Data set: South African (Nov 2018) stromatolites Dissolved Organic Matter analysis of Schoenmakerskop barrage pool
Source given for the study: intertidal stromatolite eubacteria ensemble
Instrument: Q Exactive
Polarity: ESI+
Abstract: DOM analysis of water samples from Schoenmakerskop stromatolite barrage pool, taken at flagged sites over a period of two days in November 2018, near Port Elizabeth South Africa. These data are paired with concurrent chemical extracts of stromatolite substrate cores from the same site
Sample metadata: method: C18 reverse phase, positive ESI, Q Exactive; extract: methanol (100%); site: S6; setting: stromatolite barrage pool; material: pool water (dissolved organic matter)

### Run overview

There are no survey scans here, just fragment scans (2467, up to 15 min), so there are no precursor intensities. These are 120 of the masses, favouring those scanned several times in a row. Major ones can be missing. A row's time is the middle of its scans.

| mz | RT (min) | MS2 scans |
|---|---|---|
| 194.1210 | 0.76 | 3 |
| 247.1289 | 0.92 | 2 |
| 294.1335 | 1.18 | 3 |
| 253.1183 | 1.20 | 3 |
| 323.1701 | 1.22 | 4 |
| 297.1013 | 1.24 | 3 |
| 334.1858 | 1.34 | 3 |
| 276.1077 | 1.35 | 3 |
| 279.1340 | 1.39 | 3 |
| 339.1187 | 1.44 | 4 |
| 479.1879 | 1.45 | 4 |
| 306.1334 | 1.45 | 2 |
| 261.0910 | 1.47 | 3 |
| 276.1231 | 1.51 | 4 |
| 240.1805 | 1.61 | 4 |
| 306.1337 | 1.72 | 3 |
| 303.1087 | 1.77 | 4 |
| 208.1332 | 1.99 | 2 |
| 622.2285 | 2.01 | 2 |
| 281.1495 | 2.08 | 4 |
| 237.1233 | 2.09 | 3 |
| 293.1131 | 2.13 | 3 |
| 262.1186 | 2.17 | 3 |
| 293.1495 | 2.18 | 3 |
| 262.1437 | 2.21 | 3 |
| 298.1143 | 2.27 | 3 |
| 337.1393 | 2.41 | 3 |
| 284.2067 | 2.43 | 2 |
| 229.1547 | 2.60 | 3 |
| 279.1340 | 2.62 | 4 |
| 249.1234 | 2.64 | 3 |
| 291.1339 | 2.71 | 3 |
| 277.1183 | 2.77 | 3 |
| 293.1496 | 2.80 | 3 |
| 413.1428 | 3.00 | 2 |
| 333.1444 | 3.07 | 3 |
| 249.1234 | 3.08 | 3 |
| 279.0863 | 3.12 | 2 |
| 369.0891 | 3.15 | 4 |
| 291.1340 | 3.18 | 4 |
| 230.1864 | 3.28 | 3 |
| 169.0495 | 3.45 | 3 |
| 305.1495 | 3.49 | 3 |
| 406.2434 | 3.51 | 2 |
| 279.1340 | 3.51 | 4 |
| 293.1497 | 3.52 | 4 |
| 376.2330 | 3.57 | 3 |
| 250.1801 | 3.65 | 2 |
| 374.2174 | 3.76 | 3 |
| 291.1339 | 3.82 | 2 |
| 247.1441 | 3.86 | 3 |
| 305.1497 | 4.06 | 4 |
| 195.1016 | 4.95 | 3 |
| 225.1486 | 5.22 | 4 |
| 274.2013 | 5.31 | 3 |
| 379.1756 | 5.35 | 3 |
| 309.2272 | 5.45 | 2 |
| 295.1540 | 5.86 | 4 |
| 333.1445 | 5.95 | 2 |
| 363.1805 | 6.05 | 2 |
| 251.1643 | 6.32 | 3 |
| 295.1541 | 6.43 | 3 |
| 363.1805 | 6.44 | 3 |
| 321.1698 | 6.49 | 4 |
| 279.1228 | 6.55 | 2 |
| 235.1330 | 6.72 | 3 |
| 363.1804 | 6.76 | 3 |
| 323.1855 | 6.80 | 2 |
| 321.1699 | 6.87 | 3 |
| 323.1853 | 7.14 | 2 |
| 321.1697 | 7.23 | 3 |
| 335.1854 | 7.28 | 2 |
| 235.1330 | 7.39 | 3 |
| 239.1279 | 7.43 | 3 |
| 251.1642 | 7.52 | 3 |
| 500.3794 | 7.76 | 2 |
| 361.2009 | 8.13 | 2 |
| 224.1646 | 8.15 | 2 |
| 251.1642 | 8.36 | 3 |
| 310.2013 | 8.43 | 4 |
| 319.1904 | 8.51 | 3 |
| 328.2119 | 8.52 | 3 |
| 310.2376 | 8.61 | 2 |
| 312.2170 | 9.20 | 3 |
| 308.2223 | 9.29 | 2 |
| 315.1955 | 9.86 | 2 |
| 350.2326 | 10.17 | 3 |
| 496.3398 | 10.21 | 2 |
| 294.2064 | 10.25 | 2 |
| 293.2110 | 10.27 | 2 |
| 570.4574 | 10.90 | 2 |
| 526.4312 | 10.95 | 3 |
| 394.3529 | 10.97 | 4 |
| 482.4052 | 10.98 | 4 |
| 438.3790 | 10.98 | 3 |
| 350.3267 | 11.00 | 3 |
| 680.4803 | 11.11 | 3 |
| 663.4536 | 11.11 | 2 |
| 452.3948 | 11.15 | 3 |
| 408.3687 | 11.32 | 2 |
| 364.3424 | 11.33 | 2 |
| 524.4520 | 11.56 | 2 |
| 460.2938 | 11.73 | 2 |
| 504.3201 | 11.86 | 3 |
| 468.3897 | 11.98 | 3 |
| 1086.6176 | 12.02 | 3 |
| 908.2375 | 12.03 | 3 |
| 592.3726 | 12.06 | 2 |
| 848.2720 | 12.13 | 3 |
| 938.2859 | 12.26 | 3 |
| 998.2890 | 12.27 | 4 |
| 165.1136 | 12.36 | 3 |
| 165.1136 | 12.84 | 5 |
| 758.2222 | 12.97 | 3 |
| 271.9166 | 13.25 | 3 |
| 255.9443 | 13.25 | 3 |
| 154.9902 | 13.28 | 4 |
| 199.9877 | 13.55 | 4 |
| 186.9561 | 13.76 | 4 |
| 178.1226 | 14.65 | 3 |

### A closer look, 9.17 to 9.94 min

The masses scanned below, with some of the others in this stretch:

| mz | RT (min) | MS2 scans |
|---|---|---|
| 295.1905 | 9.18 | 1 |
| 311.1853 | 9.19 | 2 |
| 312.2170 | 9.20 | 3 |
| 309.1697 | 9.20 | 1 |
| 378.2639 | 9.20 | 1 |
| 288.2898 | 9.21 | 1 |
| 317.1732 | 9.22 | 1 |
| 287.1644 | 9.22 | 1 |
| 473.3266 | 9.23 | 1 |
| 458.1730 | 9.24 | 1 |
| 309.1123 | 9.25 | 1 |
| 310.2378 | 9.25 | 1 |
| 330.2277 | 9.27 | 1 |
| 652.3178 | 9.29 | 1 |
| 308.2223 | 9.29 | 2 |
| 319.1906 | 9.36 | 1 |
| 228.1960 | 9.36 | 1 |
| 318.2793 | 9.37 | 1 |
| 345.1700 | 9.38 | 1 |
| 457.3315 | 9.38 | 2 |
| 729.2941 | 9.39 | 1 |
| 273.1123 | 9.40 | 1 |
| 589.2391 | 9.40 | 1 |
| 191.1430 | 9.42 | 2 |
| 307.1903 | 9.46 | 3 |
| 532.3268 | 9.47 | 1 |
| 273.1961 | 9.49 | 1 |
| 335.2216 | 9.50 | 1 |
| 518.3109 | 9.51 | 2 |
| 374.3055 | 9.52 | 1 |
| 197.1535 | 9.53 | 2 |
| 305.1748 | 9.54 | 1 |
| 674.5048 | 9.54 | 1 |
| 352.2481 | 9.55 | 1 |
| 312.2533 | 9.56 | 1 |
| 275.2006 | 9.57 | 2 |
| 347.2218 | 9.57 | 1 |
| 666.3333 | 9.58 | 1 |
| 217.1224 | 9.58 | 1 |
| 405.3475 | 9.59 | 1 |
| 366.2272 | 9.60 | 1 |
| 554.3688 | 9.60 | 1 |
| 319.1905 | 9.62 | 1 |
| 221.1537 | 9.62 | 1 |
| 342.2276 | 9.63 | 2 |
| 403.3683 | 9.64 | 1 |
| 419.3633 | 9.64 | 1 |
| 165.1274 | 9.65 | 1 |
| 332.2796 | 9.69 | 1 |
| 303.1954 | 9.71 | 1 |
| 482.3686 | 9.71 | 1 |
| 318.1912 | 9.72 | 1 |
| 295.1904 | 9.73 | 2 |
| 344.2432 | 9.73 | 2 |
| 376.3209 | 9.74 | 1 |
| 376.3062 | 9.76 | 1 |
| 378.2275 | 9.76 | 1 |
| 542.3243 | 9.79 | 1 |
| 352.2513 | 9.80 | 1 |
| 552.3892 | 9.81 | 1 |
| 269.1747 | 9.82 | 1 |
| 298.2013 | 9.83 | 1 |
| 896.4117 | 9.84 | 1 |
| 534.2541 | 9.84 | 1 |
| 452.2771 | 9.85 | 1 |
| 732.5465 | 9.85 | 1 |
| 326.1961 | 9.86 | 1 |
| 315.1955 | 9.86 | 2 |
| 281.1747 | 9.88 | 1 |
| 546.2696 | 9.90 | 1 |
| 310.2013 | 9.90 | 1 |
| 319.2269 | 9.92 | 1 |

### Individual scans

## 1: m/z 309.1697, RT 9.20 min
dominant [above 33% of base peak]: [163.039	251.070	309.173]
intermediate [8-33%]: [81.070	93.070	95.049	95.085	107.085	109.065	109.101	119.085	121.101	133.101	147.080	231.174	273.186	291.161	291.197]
Tentative composition C17H25O5+. Confidence 0.79.
Peak formulas, by exact mass:
- 81.070 C6H9+
- 93.070 C7H9+
- 95.049 C6H7O+
- 95.085 C7H11+
- 107.085 C8H11+
- 109.065 C7H9O+
- 109.101 C8H13+
- 119.085 C9H11+
- 147.080 C10H11O+
- 163.039 C9H7O3+
- 231.174 C16H23O+
- 309.173 C17H25O5+ precursor

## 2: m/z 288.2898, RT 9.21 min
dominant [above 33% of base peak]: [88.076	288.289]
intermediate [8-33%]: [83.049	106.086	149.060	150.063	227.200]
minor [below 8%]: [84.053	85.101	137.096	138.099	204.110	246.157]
Ion formula C17H38NO2+; adduct and structure open. Confidence 1.00.
Peak formulas, by exact mass:
- 83.049 C5H7O+
- 85.101 C6H13+
- 288.289 C17H38NO2+ precursor

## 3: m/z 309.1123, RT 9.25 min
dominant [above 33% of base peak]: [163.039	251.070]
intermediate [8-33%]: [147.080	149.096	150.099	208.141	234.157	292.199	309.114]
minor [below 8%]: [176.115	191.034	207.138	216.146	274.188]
Ion C19H17O4+, likely [M+H]+ of C19H16O4; structure open. Confidence 0.99.
Peak formulas, by exact mass:
- 147.080 C10H11O+
- 163.039 C9H7O3+
- 191.034 C10H7O4+
- 251.070 C16H11O3+
- 309.114 C19H17O4+ precursor

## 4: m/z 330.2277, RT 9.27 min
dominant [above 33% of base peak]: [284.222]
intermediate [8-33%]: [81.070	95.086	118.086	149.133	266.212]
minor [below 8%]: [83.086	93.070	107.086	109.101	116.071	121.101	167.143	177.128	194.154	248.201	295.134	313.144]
Ion C17H32NO5+, likely [M+H]+ of C17H31NO5; structure open. Confidence 0.97. Class: Carboxylic acids and derivatives.
Peak formulas, by exact mass:
- 81.070 C6H9+
- 83.086 C6H11+
- 93.070 C7H9+
- 95.086 C7H11+
- 107.086 C8H11+
- 109.101 C8H13+
- 116.071 C5H10NO2+
- 118.086 C5H12NO2+
- 149.133 C11H17+
- 167.143 C11H19O+
- 177.128 C12H17O+
- 194.154 C12H20NO+
- 248.201 C16H26NO+
- 266.212 C16H28NO2+
- 284.222 C16H30NO3+

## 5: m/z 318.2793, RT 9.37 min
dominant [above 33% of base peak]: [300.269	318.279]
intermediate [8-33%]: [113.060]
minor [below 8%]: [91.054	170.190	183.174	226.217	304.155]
Ion formula C21H36NO+; adduct and structure open. Confidence 1.00.
Peak formulas, by exact mass:
- 91.054 C7H7+
- 170.190 C11H24N+
- 183.174 C12H23O+
- 226.217 C14H28NO+
- 300.269 C21H34N+
- 318.279 C21H36NO+ precursor

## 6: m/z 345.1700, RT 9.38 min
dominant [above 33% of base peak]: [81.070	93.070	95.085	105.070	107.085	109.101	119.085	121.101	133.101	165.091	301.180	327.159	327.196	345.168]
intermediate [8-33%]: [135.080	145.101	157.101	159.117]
Ion formula C20H25O5+; adduct and structure open. Confidence 0.99.
Peak formulas, by exact mass:
- 81.070 C6H9+
- 93.070 C7H9+
- 95.085 C7H11+
- 105.070 C8H9+
- 107.085 C8H11+
- 109.101 C8H13+
- 119.085 C9H11+
- 145.101 C11H13+
- 157.101 C12H13+
- 159.117 C12H15+
- 165.091 C10H13O2+
- 301.180 C19H25O3+
- 327.159 C20H23O4+
- 345.168 C20H25O5+ precursor

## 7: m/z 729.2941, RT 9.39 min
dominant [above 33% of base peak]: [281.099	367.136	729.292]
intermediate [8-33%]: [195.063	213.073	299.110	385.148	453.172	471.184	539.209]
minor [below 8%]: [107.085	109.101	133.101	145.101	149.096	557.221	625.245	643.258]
Ion C32H50NaO17+, likely [M+Na]+ of C32H50O17; structure open. Confidence 0.98. Class: Carboxylic acids and derivatives.
Peak formulas, by exact mass:
- 107.085 C8H11+
- 109.101 C8H13+
- 145.101 C11H13+
- 149.096 C10H13O+
- 195.063 C8H12NaO4+
- 213.073 C8H14NaO5+
- 281.099 C12H18NaO6+
- 299.110 C12H20NaO7+
- 367.136 C16H24NaO8+
- 385.148 C16H26NaO9+
- 453.172 C20H30NaO10+
- 539.209 C24H36NaO12+
- 557.221 C24H38NaO13+
- 625.245 C28H42NaO14+
- 729.292 C32H50NaO17+ precursor
Structure candidates for C32H50O17 [M+Na]+, most likely first:
- CC(O)CC(=O)OC(C)CC(=O)OC(C)CC(=O)OC(C)CC(=O)OC(C)CC(=O)OC(C)CC(=O)OC(C)CC(=O)OC(C)CC(=O)O (in silico) 0.21
- CCC(O)C(=O)OC(CC)C(=O)OC(CC)C(=O)OC(CC)C(=O)OC(CC)C(=O)OC(CC)C(=O)OC(CC)C(=O)OC(CC)C(=O)O 0.07
- none of these 0.72

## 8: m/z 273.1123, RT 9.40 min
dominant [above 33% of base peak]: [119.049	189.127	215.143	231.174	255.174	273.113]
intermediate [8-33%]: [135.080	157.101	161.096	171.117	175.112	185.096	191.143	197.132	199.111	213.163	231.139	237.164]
Ion formula C16H17O4+; adduct and structure open. Confidence 0.98.
Peak formulas, by exact mass:
- 119.049 C8H7O+
- 157.101 C12H13+
- 161.096 C11H13O+
- 171.117 C13H15+
- 175.112 C12H15O+
- 185.096 C13H13O+
- 189.127 C13H17O+
- 199.111 C14H15O+
- 273.113 C16H17O4+ precursor

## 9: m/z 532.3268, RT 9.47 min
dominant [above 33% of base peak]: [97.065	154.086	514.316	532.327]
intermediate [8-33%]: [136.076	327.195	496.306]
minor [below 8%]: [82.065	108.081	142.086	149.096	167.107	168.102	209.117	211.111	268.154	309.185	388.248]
Ion C30H46NO7+, likely [M+H]+ of C30H45NO7; structure open. Confidence 0.85.
Peak formulas, by exact mass:
- 82.065 C5H8N+
- 97.065 C6H9O+
- 108.081 C7H10N+
- 136.076 C8H10NO+
- 142.086 C7H12NO2+
- 149.096 C10H13O+
- 154.086 C8H12NO2+
- 167.107 C10H15O2+
- 168.102 C9H14NO2+
- 209.117 C12H17O3+
- 211.111 C15H15O+
- 268.154 C14H22NO4+
- 309.185 C21H25O2+
- 327.195 C21H27O3+
- 388.248 C23H34NO4+
- 496.306 C30H42NO5+
- 514.316 C30H44NO6+
- 532.327 C30H46NO7+ precursor

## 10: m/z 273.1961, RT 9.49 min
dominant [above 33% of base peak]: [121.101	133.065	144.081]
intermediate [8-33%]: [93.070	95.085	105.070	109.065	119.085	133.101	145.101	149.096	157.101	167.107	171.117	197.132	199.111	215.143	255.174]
Ion C17H25N2O+, likely [M+H]+ of C17H24N2O; structure open. Confidence 0.99. Class: Indoles and derivatives.
Peak formulas, by exact mass:
- 93.070 C7H9+
- 95.085 C7H11+
- 105.070 C8H9+
- 109.065 C7H9O+
- 119.085 C9H11+
- 133.065 C9H9O+
- 144.081 C10H10N+
- 145.101 C11H13+
- 149.096 C10H13O+
- 157.101 C12H13+
- 171.117 C13H15+
- 197.132 C15H17+
- 199.111 C14H15O+
- 215.143 C15H19O+
Structure candidates for C17H24N2O [M+H]+, most likely first:
- C7:0 Tryptamine, CCCCCCC(=O)NCCc1c[nH]c2ccccc12 (in silico) 0.10
- none of these 0.90

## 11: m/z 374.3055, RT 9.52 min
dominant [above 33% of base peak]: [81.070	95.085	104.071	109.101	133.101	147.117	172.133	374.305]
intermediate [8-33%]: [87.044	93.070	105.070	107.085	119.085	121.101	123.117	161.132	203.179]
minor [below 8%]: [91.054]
Tentative composition C24H40NO2+. Confidence 0.76.
Peak formulas, by exact mass:
- 81.070 C6H9+
- 87.044 C4H7O2+
- 91.054 C7H7+
- 93.070 C7H9+
- 95.085 C7H11+
- 104.071 C4H10NO2+
- 105.070 C8H9+
- 107.085 C8H11+
- 109.101 C8H13+
- 119.085 C9H11+
- 123.117 C9H15+
- 147.117 C11H15+
- 161.132 C12H17+
- 172.133 C9H18NO2+
- 203.179 C15H23+
- 374.305 C24H40NO2+ precursor

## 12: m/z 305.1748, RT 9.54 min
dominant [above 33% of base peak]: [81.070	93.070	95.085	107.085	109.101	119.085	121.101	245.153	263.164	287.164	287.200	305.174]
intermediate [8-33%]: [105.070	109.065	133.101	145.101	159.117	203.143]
Ion formula C18H25O4+; adduct and structure open. Confidence 1.00.
Peak formulas, by exact mass:
- 81.070 C6H9+
- 93.070 C7H9+
- 95.085 C7H11+
- 105.070 C8H9+
- 107.085 C8H11+
- 109.065 C7H9O+
- 109.101 C8H13+
- 119.085 C9H11+
- 145.101 C11H13+
- 159.117 C12H15+
- 203.143 C14H19O+
- 245.153 C16H21O2+
- 263.164 C16H23O3+
- 287.164 C18H23O3+
- 305.174 C18H25O4+ precursor

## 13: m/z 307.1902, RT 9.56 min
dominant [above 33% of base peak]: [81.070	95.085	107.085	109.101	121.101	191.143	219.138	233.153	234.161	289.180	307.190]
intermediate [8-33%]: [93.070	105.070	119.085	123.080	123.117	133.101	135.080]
Ion formula C18H27O4+; adduct and structure open. Confidence 1.00.
Peak formulas, by exact mass:
- 81.070 C6H9+
- 93.070 C7H9+
- 95.085 C7H11+
- 105.070 C8H9+
- 107.085 C8H11+
- 109.101 C8H13+
- 119.085 C9H11+
- 123.117 C9H15+
- 191.143 C13H19O+
- 219.138 C14H19O2+
- 233.153 C15H21O2+
- 234.161 C15H22O2+•
- 289.180 C18H25O3+
- 307.190 C18H27O4+ precursor

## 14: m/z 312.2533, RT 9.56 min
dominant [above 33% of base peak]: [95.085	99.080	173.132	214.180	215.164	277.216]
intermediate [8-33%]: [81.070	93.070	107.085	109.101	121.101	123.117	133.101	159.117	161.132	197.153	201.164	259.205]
Ion formula C18H34NO3+; adduct and structure open. Confidence 0.99.
Peak formulas, by exact mass:
- 81.070 C6H9+
- 93.070 C7H9+
- 95.085 C7H11+
- 99.080 C6H11O+
- 107.085 C8H11+
- 109.101 C8H13+
- 123.117 C9H15+
- 159.117 C12H15+
- 161.132 C12H17+
- 197.153 C12H21O2+
- 201.164 C15H21+
- 214.180 C12H24NO2+
- 215.164 C12H23O3+
- 259.205 C18H27O+
- 277.216 C18H29O2+

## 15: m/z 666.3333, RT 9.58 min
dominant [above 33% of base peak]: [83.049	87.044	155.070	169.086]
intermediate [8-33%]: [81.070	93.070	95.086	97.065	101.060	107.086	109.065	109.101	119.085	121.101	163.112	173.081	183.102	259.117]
Ion C30H52NO15+, likely [M+NH4]+ of C30H48O15; structure open. Confidence 0.93.
Peak formulas, by exact mass:
- 81.070 C6H9+
- 83.049 C5H7O+
- 87.044 C4H7O2+
- 93.070 C7H9+
- 95.086 C7H11+
- 97.065 C6H9O+
- 101.060 C5H9O2+
- 107.086 C8H11+
- 109.065 C7H9O+
- 109.101 C8H13+
- 119.085 C9H11+
- 155.070 C8H11O3+
- 163.112 C11H15O+
- 169.086 C9H13O3+
- 173.081 C8H13O4+
- 183.102 C10H15O3+
- 259.117 C12H19O6+

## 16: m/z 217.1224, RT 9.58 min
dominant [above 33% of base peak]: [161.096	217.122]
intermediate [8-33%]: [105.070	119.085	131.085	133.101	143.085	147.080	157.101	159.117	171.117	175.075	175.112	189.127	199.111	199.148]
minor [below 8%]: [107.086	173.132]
Ion formula C14H17O2+; adduct and structure open. Confidence 1.00.
Peak formulas, by exact mass:
- 105.070 C8H9+
- 107.086 C8H11+
- 119.085 C9H11+
- 131.085 C10H11+
- 143.085 C11H11+
- 147.080 C10H11O+
- 157.101 C12H13+
- 159.117 C12H15+
- 161.096 C11H13O+
- 171.117 C13H15+
- 173.132 C13H17+
- 175.075 C11H11O2+
- 175.112 C12H15O+
- 189.127 C13H17O+
- 199.111 C14H15O+
- 217.122 C14H17O2+ precursor

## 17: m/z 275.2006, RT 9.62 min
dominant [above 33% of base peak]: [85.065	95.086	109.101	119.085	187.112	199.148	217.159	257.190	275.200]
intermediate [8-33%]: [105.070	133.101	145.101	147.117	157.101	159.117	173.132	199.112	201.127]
Ion formula C18H27O2+; adduct and structure open. Confidence 1.00.
Peak formulas, by exact mass:
- 85.065 C5H9O+
- 95.086 C7H11+
- 105.070 C8H9+
- 109.101 C8H13+
- 119.085 C9H11+
- 145.101 C11H13+
- 147.117 C11H15+
- 157.101 C12H13+
- 159.117 C12H15+
- 173.132 C13H17+
- 187.112 C13H15O+
- 199.148 C15H19+
- 201.127 C14H17O+
- 217.159 C15H21O+
- 257.190 C18H25O+
- 275.200 C18H27O2+ precursor

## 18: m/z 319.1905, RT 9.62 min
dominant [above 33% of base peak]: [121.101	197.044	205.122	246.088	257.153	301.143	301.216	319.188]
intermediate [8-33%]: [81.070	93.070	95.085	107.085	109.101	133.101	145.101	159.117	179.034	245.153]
Ion formula C19H27O4+; adduct and structure open. Confidence 0.95.
Peak formulas, by exact mass:
- 81.070 C6H9+
- 93.070 C7H9+
- 95.085 C7H11+
- 107.085 C8H11+
- 109.101 C8H13+
- 145.101 C11H13+
- 159.117 C12H15+
- 179.034 C9H7O4+
- 205.122 C13H17O2+
- 245.153 C16H21O2+
- 257.153 C17H21O2+
- 319.188 C19H27O4+ precursor

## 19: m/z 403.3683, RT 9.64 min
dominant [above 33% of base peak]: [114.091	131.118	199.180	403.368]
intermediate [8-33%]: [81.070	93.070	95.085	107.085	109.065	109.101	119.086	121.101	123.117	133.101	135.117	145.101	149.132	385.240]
Ion C26H47N2O+, likely [M+H]+ of C26H46N2O; structure open. Confidence 0.94. Class: Prenol lipids.
Peak formulas, by exact mass:
- 81.070 C6H9+
- 93.070 C7H9+
- 95.085 C7H11+
- 107.085 C8H11+
- 109.065 C7H9O+
- 109.101 C8H13+
- 114.091 C6H12NO+
- 119.086 C9H11+
- 123.117 C9H15+
- 131.118 C6H15N2O+
- 135.117 C10H15+
- 145.101 C11H13+
- 149.132 C11H17+
- 199.180 C11H23N2O+
- 403.368 C26H47N2O+ precursor
Structure candidates for C26H46N2O [M+H]+, most likely first:
- CC(=O)NCCCCN(CC=C(C)C)CC=C(C)CCC=C(C)CCC=C(C)C (in silico) 0.16
- none of these 0.84

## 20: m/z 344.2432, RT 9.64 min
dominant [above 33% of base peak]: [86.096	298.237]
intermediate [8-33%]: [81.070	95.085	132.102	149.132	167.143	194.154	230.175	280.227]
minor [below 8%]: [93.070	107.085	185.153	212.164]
Ion C18H34NO5+, likely [M+H]+ of C18H33NO5; structure open. Confidence 0.96. Class: Carboxylic acids and derivatives.
Peak formulas, by exact mass:
- 81.070 C6H9+
- 86.096 C5H12N+
- 93.070 C7H9+
- 95.085 C7H11+
- 107.085 C8H11+
- 132.102 C6H14NO2+
- 149.132 C11H17+
- 167.143 C11H19O+
- 185.153 C11H21O2+
- 194.154 C12H20NO+
- 212.164 C12H22NO2+
- 230.175 C12H24NO3+
- 280.227 C17H30NO2+
- 298.237 C17H32NO3+

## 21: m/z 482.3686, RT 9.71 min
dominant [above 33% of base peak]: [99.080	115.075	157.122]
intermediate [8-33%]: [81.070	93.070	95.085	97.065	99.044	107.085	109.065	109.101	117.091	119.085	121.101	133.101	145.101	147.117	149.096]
Ion C24H52NO8+, likely [M+NH4]+ of C24H48O8; structure open. Confidence 0.90.
Peak formulas, by exact mass:
- 81.070 C6H9+
- 93.070 C7H9+
- 95.085 C7H11+
- 97.065 C6H9O+
- 99.044 C5H7O2+
- 99.080 C6H11O+
- 107.085 C8H11+
- 109.065 C7H9O+
- 109.101 C8H13+
- 115.075 C6H11O2+
- 117.091 C6H13O2+
- 119.085 C9H11+
- 145.101 C11H13+
- 147.117 C11H15+
- 149.096 C10H13O+
- 157.122 C9H17O2+

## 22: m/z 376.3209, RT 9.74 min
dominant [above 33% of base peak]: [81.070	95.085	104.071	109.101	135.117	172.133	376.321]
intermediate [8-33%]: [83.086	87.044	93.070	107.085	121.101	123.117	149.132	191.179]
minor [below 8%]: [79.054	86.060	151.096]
Ion C24H42NO2+, likely [M+H]+ of C24H41NO2; structure open. Confidence 0.94.
Peak formulas, by exact mass:
- 79.054 C6H7+
- 81.070 C6H9+
- 83.086 C6H11+
- 86.060 C4H8NO+
- 87.044 C4H7O2+
- 93.070 C7H9+
- 95.085 C7H11+
- 104.071 C4H10NO2+
- 107.085 C8H11+
- 109.101 C8H13+
- 123.117 C9H15+
- 135.117 C10H15+
- 149.132 C11H17+
- 172.133 C9H18NO2+
- 191.179 C14H23+
- 376.321 C24H42NO2+ precursor

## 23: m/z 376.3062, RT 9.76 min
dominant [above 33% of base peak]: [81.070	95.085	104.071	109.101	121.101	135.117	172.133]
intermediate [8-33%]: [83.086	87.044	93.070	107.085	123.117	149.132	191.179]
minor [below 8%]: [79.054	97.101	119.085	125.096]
Tentative composition C20H42NO5+. Confidence 0.80.
Peak formulas, by exact mass:
- 79.054 C6H7+
- 81.070 C6H9+
- 83.086 C6H11+
- 87.044 C4H7O2+
- 93.070 C7H9+
- 95.085 C7H11+
- 97.101 C7H13+
- 107.085 C8H11+
- 109.101 C8H13+
- 119.085 C9H11+
- 123.117 C9H15+
- 125.096 C8H13O+
- 135.117 C10H15+
- 149.132 C11H17+
- 172.133 C9H18NO2+
- 191.179 C14H23+

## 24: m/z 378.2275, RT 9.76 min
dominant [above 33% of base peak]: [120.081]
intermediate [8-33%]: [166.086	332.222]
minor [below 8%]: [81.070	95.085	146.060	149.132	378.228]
Ion C21H32NO5+, likely [M+H]+ of C21H31NO5; structure open. Confidence 0.97. Class: Carboxylic acids and derivatives.
Peak formulas, by exact mass:
- 81.070 C6H9+
- 95.085 C7H11+
- 120.081 C8H10N+
- 146.060 C9H8NO+
- 149.132 C11H17+
- 166.086 C9H12NO2+
- 332.222 C20H30NO3+
- 378.228 C21H32NO5+ precursor

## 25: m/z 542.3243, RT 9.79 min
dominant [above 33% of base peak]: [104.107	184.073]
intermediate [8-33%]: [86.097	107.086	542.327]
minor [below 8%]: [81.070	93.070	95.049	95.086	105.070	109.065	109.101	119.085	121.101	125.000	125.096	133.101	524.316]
LPC 20:5, C28H48NO7P, [M+H]+; lysophosphatidylcholine by its class-specific fragments.
Peak formulas, by exact mass:
- 81.070 C6H9+
- 86.097 C5H12N+
- 93.070 C7H9+
- 95.049 C6H7O+
- 95.086 C7H11+
- 104.107 C5H14NO+
- 105.070 C8H9+
- 107.086 C8H11+
- 109.065 C7H9O+
- 109.101 C8H13+
- 119.085 C9H11+
- 125.000 C2H6O4P+
- 125.096 C8H13O+
- 184.073 C5H15NO4P+
- 542.327 C28H49NO7P+ precursor

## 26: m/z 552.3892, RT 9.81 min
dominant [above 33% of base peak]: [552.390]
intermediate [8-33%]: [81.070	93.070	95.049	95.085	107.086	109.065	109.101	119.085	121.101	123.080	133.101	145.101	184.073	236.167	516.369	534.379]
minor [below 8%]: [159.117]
Losses from the precursor: H2O to 534.379. Low-mass fragments fit 159.117 C12H15+, 145.101 C11H13+, 119.085 C9H11+, 109.101 C8H13+, 109.065 C7H9O+, 107.086 C8H11+, 95.085 C7H11+, 95.049 C6H7O+, 93.070 C7H9+, 81.070 C6H9+. Formula: undetermined. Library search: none.

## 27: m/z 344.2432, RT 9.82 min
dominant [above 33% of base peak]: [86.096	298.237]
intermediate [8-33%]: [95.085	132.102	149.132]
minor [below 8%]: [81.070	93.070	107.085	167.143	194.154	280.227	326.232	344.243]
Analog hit: 3-hydroxydecanoyl leucine | CCCCCCCC(O)CC(=O)NC(CC(C)C)C(=O)O | [M+H]+ | delta +42.0106 | +C2H2O. So [M+H]+ of C18H33NO5. The scaffold is a hypothesis.
Peak formulas, by exact mass:
- 81.070 C6H9+
- 86.096 C5H12N+
- 93.070 C7H9+
- 95.085 C7H11+
- 107.085 C8H11+
- 132.102 C6H14NO2+
- 280.227 C17H30NO2+
- 298.237 C17H32NO3+
- 326.232 C18H32NO4+
- 344.243 C18H34NO5+ precursor

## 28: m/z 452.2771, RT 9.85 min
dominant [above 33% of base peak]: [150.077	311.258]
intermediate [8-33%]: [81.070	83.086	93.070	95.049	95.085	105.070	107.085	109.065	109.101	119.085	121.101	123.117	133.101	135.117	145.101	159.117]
Lipid: LPE 16:1 (C21H42NO7P, [M+H]+). The chain is known only by its carbons and double bonds.
Peak formulas, by exact mass:
- 81.070 C6H9+
- 83.086 C6H11+
- 93.070 C7H9+
- 95.049 C6H7O+
- 95.085 C7H11+
- 105.070 C8H9+
- 107.085 C8H11+
- 109.065 C7H9O+
- 109.101 C8H13+
- 119.085 C9H11+
- 123.117 C9H15+
- 135.117 C10H15+
- 145.101 C11H13+
- 159.117 C12H15+
- 311.258 C19H35O3+

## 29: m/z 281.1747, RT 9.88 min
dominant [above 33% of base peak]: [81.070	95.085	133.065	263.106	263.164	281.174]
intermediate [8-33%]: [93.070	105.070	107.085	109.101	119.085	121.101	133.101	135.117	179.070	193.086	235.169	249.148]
Ion formula C16H25O4+; adduct and structure open. Confidence 1.00.
Peak formulas, by exact mass:
- 81.070 C6H9+
- 93.070 C7H9+
- 95.085 C7H11+
- 105.070 C8H9+
- 107.085 C8H11+
- 109.101 C8H13+
- 119.085 C9H11+
- 133.065 C9H9O+
- 135.117 C10H15+
- 179.070 C10H11O3+
- 193.086 C11H13O3+
- 235.169 C15H23O2+
- 249.148 C15H21O3+
- 263.164 C16H23O3+
- 281.174 C16H25O4+ precursor

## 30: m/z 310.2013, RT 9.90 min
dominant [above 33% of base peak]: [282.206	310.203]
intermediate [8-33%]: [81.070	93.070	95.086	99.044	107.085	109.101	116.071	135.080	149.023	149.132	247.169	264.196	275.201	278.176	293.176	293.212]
Ion formula C17H28NO4+; adduct and structure open. Confidence 0.99. Class: Carboxylic acids and derivatives.
Peak formulas, by exact mass:
- 81.070 C6H9+
- 93.070 C7H9+
- 95.086 C7H11+
- 99.044 C5H7O2+
- 107.085 C8H11+
- 109.101 C8H13+
- 116.071 C5H10NO2+
- 149.023 C8H5O3+
- 149.132 C11H17+
- 247.169 C16H23O2+
- 264.196 C16H26NO2+
- 278.176 C16H24NO3+
- 282.206 C16H28NO3+
- 310.203 C17H28NO4+ precursor

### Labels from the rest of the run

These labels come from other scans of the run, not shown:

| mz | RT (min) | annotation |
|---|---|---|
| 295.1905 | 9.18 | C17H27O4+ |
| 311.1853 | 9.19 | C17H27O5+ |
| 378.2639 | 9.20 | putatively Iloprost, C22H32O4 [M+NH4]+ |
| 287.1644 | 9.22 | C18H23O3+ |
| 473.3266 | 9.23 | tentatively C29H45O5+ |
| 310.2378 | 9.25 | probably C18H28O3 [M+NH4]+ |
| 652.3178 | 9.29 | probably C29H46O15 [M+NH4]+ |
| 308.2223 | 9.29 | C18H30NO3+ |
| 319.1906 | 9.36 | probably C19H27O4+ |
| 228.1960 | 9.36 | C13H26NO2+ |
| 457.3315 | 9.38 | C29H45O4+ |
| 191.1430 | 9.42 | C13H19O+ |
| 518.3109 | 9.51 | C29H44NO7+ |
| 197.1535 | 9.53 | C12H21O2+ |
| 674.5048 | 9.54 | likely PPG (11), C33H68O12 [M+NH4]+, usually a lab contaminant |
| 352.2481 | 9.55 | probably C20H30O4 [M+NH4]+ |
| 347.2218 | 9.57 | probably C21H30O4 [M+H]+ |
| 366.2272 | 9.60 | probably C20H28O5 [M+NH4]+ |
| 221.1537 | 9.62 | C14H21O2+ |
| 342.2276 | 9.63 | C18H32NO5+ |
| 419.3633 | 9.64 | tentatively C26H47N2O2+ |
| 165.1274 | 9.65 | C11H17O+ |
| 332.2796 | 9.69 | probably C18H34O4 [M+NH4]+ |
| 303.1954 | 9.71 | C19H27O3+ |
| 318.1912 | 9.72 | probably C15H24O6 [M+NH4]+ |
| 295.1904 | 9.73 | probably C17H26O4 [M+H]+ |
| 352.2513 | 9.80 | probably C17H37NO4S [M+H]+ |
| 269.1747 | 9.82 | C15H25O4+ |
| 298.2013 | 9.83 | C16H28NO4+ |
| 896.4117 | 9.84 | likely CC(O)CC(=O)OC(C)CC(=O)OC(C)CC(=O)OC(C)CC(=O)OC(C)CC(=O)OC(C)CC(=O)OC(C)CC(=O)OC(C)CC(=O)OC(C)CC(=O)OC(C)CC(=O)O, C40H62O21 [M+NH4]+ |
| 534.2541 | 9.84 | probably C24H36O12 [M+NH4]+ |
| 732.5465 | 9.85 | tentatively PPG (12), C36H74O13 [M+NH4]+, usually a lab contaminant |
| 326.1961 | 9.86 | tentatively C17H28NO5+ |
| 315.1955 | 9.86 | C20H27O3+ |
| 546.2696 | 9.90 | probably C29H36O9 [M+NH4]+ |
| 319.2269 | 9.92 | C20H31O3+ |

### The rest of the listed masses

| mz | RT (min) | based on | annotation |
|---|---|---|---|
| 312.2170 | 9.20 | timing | probably [M+H-H2O]+ of the molecule that gives 330.2277 (C17H31NO5) |
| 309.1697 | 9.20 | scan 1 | tentatively C17H25O5+ |
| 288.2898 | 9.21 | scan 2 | C17H38NO2+ |
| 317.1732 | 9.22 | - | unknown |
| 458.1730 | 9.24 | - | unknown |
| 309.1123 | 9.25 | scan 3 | probably C19H16O4 [M+H]+ |
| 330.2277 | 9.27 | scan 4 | probably C17H31NO5 [M+H]+ |
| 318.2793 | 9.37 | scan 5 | C21H36NO+ |
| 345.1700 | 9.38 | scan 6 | C20H25O5+ |
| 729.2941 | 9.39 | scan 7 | probably C32H50O17 [M+Na]+ |
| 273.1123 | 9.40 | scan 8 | C16H17O4+ |
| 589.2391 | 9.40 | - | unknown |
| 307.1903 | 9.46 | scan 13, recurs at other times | C18H27O4+ (perhaps background, or a peak's tail) |
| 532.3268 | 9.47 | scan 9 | probably C30H45NO7 [M+H]+ |
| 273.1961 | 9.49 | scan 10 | probably C17H24N2O [M+H]+ |
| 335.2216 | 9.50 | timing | probably [M+H]+ of the molecule that gives 352.2481 (C20H30O4) |
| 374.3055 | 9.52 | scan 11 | tentatively C24H40NO2+ |
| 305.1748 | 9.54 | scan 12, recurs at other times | C18H25O4+ (perhaps background, or a peak's tail) |
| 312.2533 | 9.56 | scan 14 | C18H34NO3+ |
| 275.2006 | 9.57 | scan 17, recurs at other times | C18H27O2+ (perhaps background, or a peak's tail) |
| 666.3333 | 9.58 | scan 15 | probably C30H48O15 [M+NH4]+ |
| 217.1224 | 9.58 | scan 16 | C14H17O2+ |
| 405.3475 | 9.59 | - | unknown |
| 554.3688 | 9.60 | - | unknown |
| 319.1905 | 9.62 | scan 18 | C19H27O4+ |
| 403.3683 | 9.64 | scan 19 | probably C26H46N2O [M+H]+ |
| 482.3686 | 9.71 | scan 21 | probably C24H48O8 [M+NH4]+ |
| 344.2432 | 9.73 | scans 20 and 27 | probably C18H33NO5 [M+H]+ |
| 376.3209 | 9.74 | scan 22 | probably C24H41NO2 [M+H]+ |
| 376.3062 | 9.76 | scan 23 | tentatively C20H42NO5+ |
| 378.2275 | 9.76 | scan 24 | probably C21H31NO5 [M+H]+ |
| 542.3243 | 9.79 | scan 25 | LPC 20:5, C28H48NO7P [M+H]+ |
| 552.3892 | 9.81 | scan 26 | unknown |
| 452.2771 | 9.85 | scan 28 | LPE 16:1, C21H42NO7P [M+H]+ |
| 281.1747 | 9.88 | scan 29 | C16H25O4+ |
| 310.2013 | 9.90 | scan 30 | C17H28NO4+ |

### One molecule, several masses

- At 9.27 min, 2 masses probably come from one molecule, C17H31NO5: 330.2277 [M+H]+ and 312.2170 [M+H-H2O]+.
- At 9.55 min, 2 masses probably come from one molecule, C20H30O4: 352.2481 [M+NH4]+ and 335.2216 [M+H]+.